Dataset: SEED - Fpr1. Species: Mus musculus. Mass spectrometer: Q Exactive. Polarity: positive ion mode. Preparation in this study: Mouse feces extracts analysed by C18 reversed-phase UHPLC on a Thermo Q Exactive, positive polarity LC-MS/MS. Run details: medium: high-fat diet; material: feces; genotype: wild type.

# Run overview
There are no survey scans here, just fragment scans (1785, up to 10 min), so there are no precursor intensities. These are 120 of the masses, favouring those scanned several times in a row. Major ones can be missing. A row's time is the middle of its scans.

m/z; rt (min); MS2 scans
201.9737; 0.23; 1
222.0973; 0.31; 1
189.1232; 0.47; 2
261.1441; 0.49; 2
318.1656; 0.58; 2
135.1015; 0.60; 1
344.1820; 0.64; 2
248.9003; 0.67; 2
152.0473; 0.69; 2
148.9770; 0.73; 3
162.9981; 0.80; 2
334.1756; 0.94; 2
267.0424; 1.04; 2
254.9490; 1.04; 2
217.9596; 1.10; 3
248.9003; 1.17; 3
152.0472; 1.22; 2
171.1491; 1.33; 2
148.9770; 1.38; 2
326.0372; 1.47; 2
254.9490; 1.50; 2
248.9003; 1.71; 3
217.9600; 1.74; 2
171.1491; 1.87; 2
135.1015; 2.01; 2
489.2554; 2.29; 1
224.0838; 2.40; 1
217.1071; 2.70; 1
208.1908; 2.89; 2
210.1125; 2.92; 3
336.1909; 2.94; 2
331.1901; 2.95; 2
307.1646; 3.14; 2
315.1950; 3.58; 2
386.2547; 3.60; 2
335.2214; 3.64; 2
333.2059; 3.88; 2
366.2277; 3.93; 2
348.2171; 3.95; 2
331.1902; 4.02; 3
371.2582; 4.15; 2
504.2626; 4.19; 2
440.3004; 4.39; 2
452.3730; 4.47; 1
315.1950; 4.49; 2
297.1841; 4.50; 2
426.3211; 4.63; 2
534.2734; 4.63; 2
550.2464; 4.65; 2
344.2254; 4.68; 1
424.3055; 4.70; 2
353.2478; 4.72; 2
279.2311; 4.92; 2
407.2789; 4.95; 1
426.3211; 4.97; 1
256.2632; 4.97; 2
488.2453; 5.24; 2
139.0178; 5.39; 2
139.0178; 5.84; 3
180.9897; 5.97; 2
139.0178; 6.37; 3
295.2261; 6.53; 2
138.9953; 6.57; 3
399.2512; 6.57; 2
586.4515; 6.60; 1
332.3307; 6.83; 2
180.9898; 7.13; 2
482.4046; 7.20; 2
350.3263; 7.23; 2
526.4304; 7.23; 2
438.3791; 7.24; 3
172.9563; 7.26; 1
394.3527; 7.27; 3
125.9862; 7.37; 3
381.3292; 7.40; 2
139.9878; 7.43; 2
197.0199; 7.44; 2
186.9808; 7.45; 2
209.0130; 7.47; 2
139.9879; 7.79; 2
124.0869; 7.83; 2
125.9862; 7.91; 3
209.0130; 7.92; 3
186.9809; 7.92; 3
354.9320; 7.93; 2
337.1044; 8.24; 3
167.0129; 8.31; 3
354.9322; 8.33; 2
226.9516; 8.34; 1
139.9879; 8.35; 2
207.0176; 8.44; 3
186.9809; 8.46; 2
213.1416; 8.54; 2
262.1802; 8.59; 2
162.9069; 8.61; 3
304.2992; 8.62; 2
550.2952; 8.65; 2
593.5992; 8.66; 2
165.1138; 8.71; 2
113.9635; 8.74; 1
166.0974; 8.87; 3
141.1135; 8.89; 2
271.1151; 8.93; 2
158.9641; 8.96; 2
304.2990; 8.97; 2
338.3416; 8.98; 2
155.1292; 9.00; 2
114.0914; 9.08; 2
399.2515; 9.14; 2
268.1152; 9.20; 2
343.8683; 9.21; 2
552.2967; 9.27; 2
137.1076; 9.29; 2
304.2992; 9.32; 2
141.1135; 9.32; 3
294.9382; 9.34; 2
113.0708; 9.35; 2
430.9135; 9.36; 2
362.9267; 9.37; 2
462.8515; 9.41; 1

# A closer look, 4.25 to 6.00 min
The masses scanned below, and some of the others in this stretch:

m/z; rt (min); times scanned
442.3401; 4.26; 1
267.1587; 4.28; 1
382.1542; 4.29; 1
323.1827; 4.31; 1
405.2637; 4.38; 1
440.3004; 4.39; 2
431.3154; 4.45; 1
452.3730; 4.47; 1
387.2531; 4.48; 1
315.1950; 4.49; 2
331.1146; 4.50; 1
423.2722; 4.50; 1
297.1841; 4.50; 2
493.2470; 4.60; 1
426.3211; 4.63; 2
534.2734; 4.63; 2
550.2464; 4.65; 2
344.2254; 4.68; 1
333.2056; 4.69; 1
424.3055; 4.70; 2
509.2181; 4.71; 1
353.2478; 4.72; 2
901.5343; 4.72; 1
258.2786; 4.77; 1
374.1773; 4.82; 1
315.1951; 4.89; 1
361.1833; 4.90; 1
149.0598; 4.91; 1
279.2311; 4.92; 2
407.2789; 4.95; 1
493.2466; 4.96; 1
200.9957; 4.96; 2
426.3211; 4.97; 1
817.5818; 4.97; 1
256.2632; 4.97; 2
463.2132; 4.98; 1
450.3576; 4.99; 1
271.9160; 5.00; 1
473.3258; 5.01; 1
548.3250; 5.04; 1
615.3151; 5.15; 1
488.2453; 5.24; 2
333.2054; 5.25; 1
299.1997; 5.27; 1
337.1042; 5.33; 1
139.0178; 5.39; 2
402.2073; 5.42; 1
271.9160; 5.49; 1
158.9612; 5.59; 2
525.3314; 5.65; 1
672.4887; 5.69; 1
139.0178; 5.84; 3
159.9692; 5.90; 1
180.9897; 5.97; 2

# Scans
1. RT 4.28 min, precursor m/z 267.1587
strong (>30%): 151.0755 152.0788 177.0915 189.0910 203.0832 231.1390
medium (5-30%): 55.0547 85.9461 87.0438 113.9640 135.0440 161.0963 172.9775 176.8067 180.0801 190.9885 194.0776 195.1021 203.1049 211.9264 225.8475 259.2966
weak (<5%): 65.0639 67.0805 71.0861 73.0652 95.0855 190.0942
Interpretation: C15H23O4+; most likely C15H22O4 as [M+H]+. No structure assigned.
Peaks:
55.0547 C4H7+
71.0861 C5H11+
73.0652 C4H9O+
87.0438 C4H7O2+
95.0855 C7H11+
135.0440 C8H7O2+
151.0755 C9H11O2+
161.0963 C11H13O+
177.0915 C11H13O2+ (C4H10O2 lost)
189.0910 C12H13O2+
195.1021 C11H15O3+ (C4H8O lost)
231.1390 C15H19O2+ (2 H2O lost)

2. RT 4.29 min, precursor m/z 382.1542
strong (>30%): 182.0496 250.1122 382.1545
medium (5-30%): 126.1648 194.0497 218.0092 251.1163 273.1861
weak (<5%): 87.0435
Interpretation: [M+H]+ of C16H23N5O4S, probably CSc1nc(NCC=C(C)C)c2ncn(C3OC(CO)C(O)C3O)c2n1. Class: Purine nucleosides.
Chance of each structure for C16H23N5O4S [M+H]+:
CSc1nc(NCC=C(C)C)c2ncn(C3OC(CO)C(O)C3O)c2n1 0.76
not listed 0.24
Peaks:
87.0435 C4H7O2+
182.0496 C6H8N5S+
194.0497 C7H8N5S+
250.1122 C11H16N5S+
382.1545 C16H24N5O4S+ (precursor)

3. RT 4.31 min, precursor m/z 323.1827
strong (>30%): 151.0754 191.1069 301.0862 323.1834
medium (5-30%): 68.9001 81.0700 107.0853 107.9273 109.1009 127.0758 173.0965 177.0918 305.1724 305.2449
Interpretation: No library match. No formula scored well. Low-mass fragments fit 127.0758 C7H11O2+, 109.1009 C8H13+, 107.0853 C8H11+, 81.0700 C6H9+.

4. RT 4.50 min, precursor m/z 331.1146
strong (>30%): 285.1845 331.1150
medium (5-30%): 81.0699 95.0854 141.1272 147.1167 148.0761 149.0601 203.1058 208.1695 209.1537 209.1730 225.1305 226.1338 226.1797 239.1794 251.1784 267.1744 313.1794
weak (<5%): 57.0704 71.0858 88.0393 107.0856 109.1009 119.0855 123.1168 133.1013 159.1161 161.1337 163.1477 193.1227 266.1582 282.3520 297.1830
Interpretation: Composition C16H20NaO6+; not identified further. Another ion of the same compound would help confirm this.

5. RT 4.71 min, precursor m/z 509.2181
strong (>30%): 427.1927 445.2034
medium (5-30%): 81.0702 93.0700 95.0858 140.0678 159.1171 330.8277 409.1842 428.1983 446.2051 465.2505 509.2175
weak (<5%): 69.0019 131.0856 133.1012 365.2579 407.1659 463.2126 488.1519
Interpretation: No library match. No formula scored well. Mass differences fit CH2O2 + H2O to 445.2034. Low-mass fragments fit 159.1171 C12H15+, 95.0858 C7H11+, 93.0700 C7H9+, 81.0702 C6H9+.

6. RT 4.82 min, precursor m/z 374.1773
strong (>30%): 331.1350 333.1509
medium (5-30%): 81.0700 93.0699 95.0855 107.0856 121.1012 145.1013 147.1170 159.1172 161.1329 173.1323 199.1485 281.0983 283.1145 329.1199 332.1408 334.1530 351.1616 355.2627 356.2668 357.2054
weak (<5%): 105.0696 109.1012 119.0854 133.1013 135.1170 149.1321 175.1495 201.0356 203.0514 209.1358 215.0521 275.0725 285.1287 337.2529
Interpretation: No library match. Formula candidates: C21H28NO3S+ 0.14. Mass differences fit C3H9NO2 to 283.1145. Low-mass fragments fit 173.1323 C13H17+, 161.1329 C12H17+, 159.1172 C12H15+, 147.1170 C11H15+, 145.1013 C11H13+, 121.1012 C9H13+, 107.0856 C8H11+, 95.0855 C7H11+, 93.0699 C7H9+, 81.0700 C6H9+.

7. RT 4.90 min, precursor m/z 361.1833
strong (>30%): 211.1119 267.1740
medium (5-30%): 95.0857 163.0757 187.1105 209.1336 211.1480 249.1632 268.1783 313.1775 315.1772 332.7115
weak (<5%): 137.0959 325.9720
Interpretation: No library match. Formula candidates: C21H29O3S+ 0.63. Under C21H29O3S+: assigned product ions: 315.1772 C20H27OS+, 267.1740 C19H23O+, 249.1632 C19H21+, 211.1480 C16H19+, 211.1119 C15H15O+, 163.0757 C10H11O2+, 137.0959 C9H13O+, 95.0857 C7H11+. Mass differences fit CH2O2 to 315.1772.

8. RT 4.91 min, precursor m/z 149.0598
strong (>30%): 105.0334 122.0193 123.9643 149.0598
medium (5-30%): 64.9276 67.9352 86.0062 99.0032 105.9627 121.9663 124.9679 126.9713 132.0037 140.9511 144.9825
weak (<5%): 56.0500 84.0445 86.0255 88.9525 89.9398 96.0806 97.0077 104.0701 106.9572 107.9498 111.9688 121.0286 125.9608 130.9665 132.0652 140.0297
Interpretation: Ion formula probably C9H9O2+.

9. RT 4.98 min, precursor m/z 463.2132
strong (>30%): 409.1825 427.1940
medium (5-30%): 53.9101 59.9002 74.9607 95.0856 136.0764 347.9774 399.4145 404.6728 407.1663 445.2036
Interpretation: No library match. Formula candidates: C16H35N2O13+ 0.41. Mass differences fit H2O to 445.2036, 3 H2O to 409.1825. Low-mass fragments fit 136.0764 C8H10NO+, 95.0856 C7H11+.

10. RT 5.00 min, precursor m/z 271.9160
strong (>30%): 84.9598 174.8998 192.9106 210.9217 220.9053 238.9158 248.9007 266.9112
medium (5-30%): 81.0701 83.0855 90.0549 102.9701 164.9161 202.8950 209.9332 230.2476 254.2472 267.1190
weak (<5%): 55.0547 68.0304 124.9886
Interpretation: Reads as inorganic or metal-containing ion.

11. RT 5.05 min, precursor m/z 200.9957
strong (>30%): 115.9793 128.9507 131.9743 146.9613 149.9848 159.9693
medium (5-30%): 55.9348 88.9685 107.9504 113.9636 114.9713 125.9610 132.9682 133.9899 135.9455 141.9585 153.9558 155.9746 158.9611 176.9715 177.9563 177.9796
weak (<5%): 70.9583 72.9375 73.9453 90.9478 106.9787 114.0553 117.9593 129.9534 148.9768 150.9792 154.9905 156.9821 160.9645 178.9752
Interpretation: Reads as inorganic or metal-containing ion.

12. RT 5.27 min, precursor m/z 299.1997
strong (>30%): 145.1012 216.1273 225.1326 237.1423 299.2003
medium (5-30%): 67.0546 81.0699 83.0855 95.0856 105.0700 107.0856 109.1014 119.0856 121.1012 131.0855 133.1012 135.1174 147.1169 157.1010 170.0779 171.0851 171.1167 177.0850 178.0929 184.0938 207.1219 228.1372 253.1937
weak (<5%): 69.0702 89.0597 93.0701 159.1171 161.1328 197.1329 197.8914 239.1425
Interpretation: Ion formula probably C20H27O2+.
Peaks:
67.0546 C5H7+
69.0702 C5H9+
81.0699 C6H9+
83.0855 C6H11+
93.0701 C7H9+
95.0856 C7H11+
105.0700 C8H9+
107.0856 C8H11+
109.1014 C8H13+
119.0856 C9H11+
121.1012 C9H13+
131.0855 C10H11+
133.1012 C10H13+
135.1174 C10H15+
145.1012 C11H13+
147.1169 C11H15+
157.1010 C12H13+
159.1171 C12H15+
161.1328 C12H17+
171.1167 C13H15+
197.1329 C15H17+
239.1425 C17H19O+ (C3H8O lost)
299.2003 C20H27O2+ (precursor)

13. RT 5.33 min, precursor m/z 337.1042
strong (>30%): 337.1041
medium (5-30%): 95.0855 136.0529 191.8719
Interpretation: Ion formula probably C18H18NaO5+.
Peaks:
95.0855 C7H11+
136.0529 C8H8O2+•
337.1041 C18H18NaO5+ (precursor)

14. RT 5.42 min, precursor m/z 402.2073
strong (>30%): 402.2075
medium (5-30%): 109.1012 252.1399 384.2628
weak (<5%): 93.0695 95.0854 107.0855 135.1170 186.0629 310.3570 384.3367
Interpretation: C21H33NNaO3S+; most likely C21H33NO3S as [M+Na]+. No structure assigned. Class: Benzopyrans. Another ion of the same compound would help confirm this.
Peaks:
93.0695 C7H9+
95.0854 C7H11+
107.0855 C8H11+
109.1012 C8H13+
135.1170 C10H15+
252.1399 C12H23NNaOS+
402.2075 C21H33NNaO3S+ (precursor)

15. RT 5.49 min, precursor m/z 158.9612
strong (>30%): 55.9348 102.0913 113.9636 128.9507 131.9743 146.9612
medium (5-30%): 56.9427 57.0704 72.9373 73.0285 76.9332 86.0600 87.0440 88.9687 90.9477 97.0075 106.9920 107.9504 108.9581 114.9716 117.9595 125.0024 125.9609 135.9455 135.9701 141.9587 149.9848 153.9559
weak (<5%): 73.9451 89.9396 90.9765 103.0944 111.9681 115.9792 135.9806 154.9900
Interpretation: Reads as inorganic or metal-containing ion.

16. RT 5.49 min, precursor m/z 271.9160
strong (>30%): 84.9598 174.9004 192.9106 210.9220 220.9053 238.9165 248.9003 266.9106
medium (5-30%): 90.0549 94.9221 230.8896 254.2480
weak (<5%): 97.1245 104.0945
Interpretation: Reads as inorganic or metal-containing ion.

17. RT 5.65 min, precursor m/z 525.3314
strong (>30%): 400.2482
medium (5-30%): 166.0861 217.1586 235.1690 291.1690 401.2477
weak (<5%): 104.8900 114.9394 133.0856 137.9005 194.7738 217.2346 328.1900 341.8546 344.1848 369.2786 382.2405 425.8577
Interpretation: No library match. Formula candidates: C31H45N2O5+ 0.46.

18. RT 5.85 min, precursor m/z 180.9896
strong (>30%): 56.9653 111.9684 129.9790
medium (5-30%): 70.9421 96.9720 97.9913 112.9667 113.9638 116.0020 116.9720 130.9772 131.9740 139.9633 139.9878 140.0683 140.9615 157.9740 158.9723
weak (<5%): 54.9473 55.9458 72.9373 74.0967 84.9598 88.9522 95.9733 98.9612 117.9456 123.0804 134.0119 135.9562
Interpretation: Reads as inorganic or metal-containing ion.

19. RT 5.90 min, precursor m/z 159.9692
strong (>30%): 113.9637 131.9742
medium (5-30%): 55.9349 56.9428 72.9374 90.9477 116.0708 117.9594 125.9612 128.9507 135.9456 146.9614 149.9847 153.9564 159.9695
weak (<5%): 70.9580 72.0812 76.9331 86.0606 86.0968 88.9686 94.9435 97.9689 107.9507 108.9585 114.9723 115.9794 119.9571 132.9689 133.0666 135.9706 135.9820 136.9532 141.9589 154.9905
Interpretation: Reads as inorganic or metal-containing ion.

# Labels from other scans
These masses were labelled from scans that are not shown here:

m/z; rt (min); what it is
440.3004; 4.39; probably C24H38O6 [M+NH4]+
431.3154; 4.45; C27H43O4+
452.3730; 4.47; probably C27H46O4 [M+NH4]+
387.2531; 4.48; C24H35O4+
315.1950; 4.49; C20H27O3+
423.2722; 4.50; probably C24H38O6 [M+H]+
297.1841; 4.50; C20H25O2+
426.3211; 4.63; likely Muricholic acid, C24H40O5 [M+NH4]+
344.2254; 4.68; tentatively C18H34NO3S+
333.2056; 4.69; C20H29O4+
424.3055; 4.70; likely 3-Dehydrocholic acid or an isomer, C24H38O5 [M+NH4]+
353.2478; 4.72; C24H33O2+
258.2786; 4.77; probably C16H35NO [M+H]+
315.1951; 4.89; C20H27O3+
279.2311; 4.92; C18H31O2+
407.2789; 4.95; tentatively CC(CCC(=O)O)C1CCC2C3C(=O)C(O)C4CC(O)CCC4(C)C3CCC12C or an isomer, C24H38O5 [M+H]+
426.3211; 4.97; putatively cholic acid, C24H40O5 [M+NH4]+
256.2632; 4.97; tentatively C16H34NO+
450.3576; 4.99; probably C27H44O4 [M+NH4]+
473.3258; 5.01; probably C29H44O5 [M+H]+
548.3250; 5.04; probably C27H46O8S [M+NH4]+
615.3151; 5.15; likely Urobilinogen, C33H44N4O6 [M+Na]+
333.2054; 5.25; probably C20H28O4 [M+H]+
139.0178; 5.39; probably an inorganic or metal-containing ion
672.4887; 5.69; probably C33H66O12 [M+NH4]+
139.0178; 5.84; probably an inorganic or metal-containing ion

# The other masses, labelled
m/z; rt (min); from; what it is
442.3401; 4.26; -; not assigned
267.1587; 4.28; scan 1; probably C15H22O4 [M+H]+
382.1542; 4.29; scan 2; likely CSc1nc(NCC=C(C)C)c2ncn(C3OC(CO)C(O)C3O)c2n1, C16H23N5O4S [M+H]+
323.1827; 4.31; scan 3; not assigned
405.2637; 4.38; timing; probably [M+H-H2O]+ of the molecule that gives 440.3004 (C24H38O6)
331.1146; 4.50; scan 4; probably C16H20NaO6+
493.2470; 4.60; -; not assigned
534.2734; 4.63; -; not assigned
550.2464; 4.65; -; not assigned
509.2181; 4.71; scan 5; not assigned
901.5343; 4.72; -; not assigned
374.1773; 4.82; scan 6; not assigned
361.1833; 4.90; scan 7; not assigned
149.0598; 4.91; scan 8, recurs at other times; tentatively C9H9O2+ (perhaps background, or a peak's tail)
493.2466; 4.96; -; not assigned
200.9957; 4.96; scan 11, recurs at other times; probably an inorganic or metal-containing ion (perhaps background, or a peak's tail)
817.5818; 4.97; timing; probably [2M+H]+ of the molecule that gives 426.3211 (putatively cholic acid)
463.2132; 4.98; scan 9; not assigned
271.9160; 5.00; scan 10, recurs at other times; probably an inorganic or metal-containing ion (perhaps background, or a peak's tail)
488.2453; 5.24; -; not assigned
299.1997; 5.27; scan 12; tentatively C20H27O2+
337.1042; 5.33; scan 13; tentatively C18H18NaO5+
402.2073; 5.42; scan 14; probably C21H33NO3S [M+Na]+
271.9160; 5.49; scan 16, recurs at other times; probably an inorganic or metal-containing ion (perhaps background, or a peak's tail)
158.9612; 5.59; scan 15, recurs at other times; probably an inorganic or metal-containing ion (perhaps background, or a peak's tail)
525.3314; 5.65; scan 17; not assigned
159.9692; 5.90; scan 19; probably an inorganic or metal-containing ion
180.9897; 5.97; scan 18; probably an inorganic or metal-containing ion

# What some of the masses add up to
- At 4.39 min, 2 masses probably come from one molecule, C24H38O6: 440.3004 [M+NH4]+ and 405.2637 [M+H-H2O]+.
- At 4.97 min, 2 masses probably come from one molecule, putatively cholic acid (C24H40O5): 426.3211 [M+NH4]+ and 817.5818 [2M+H]+.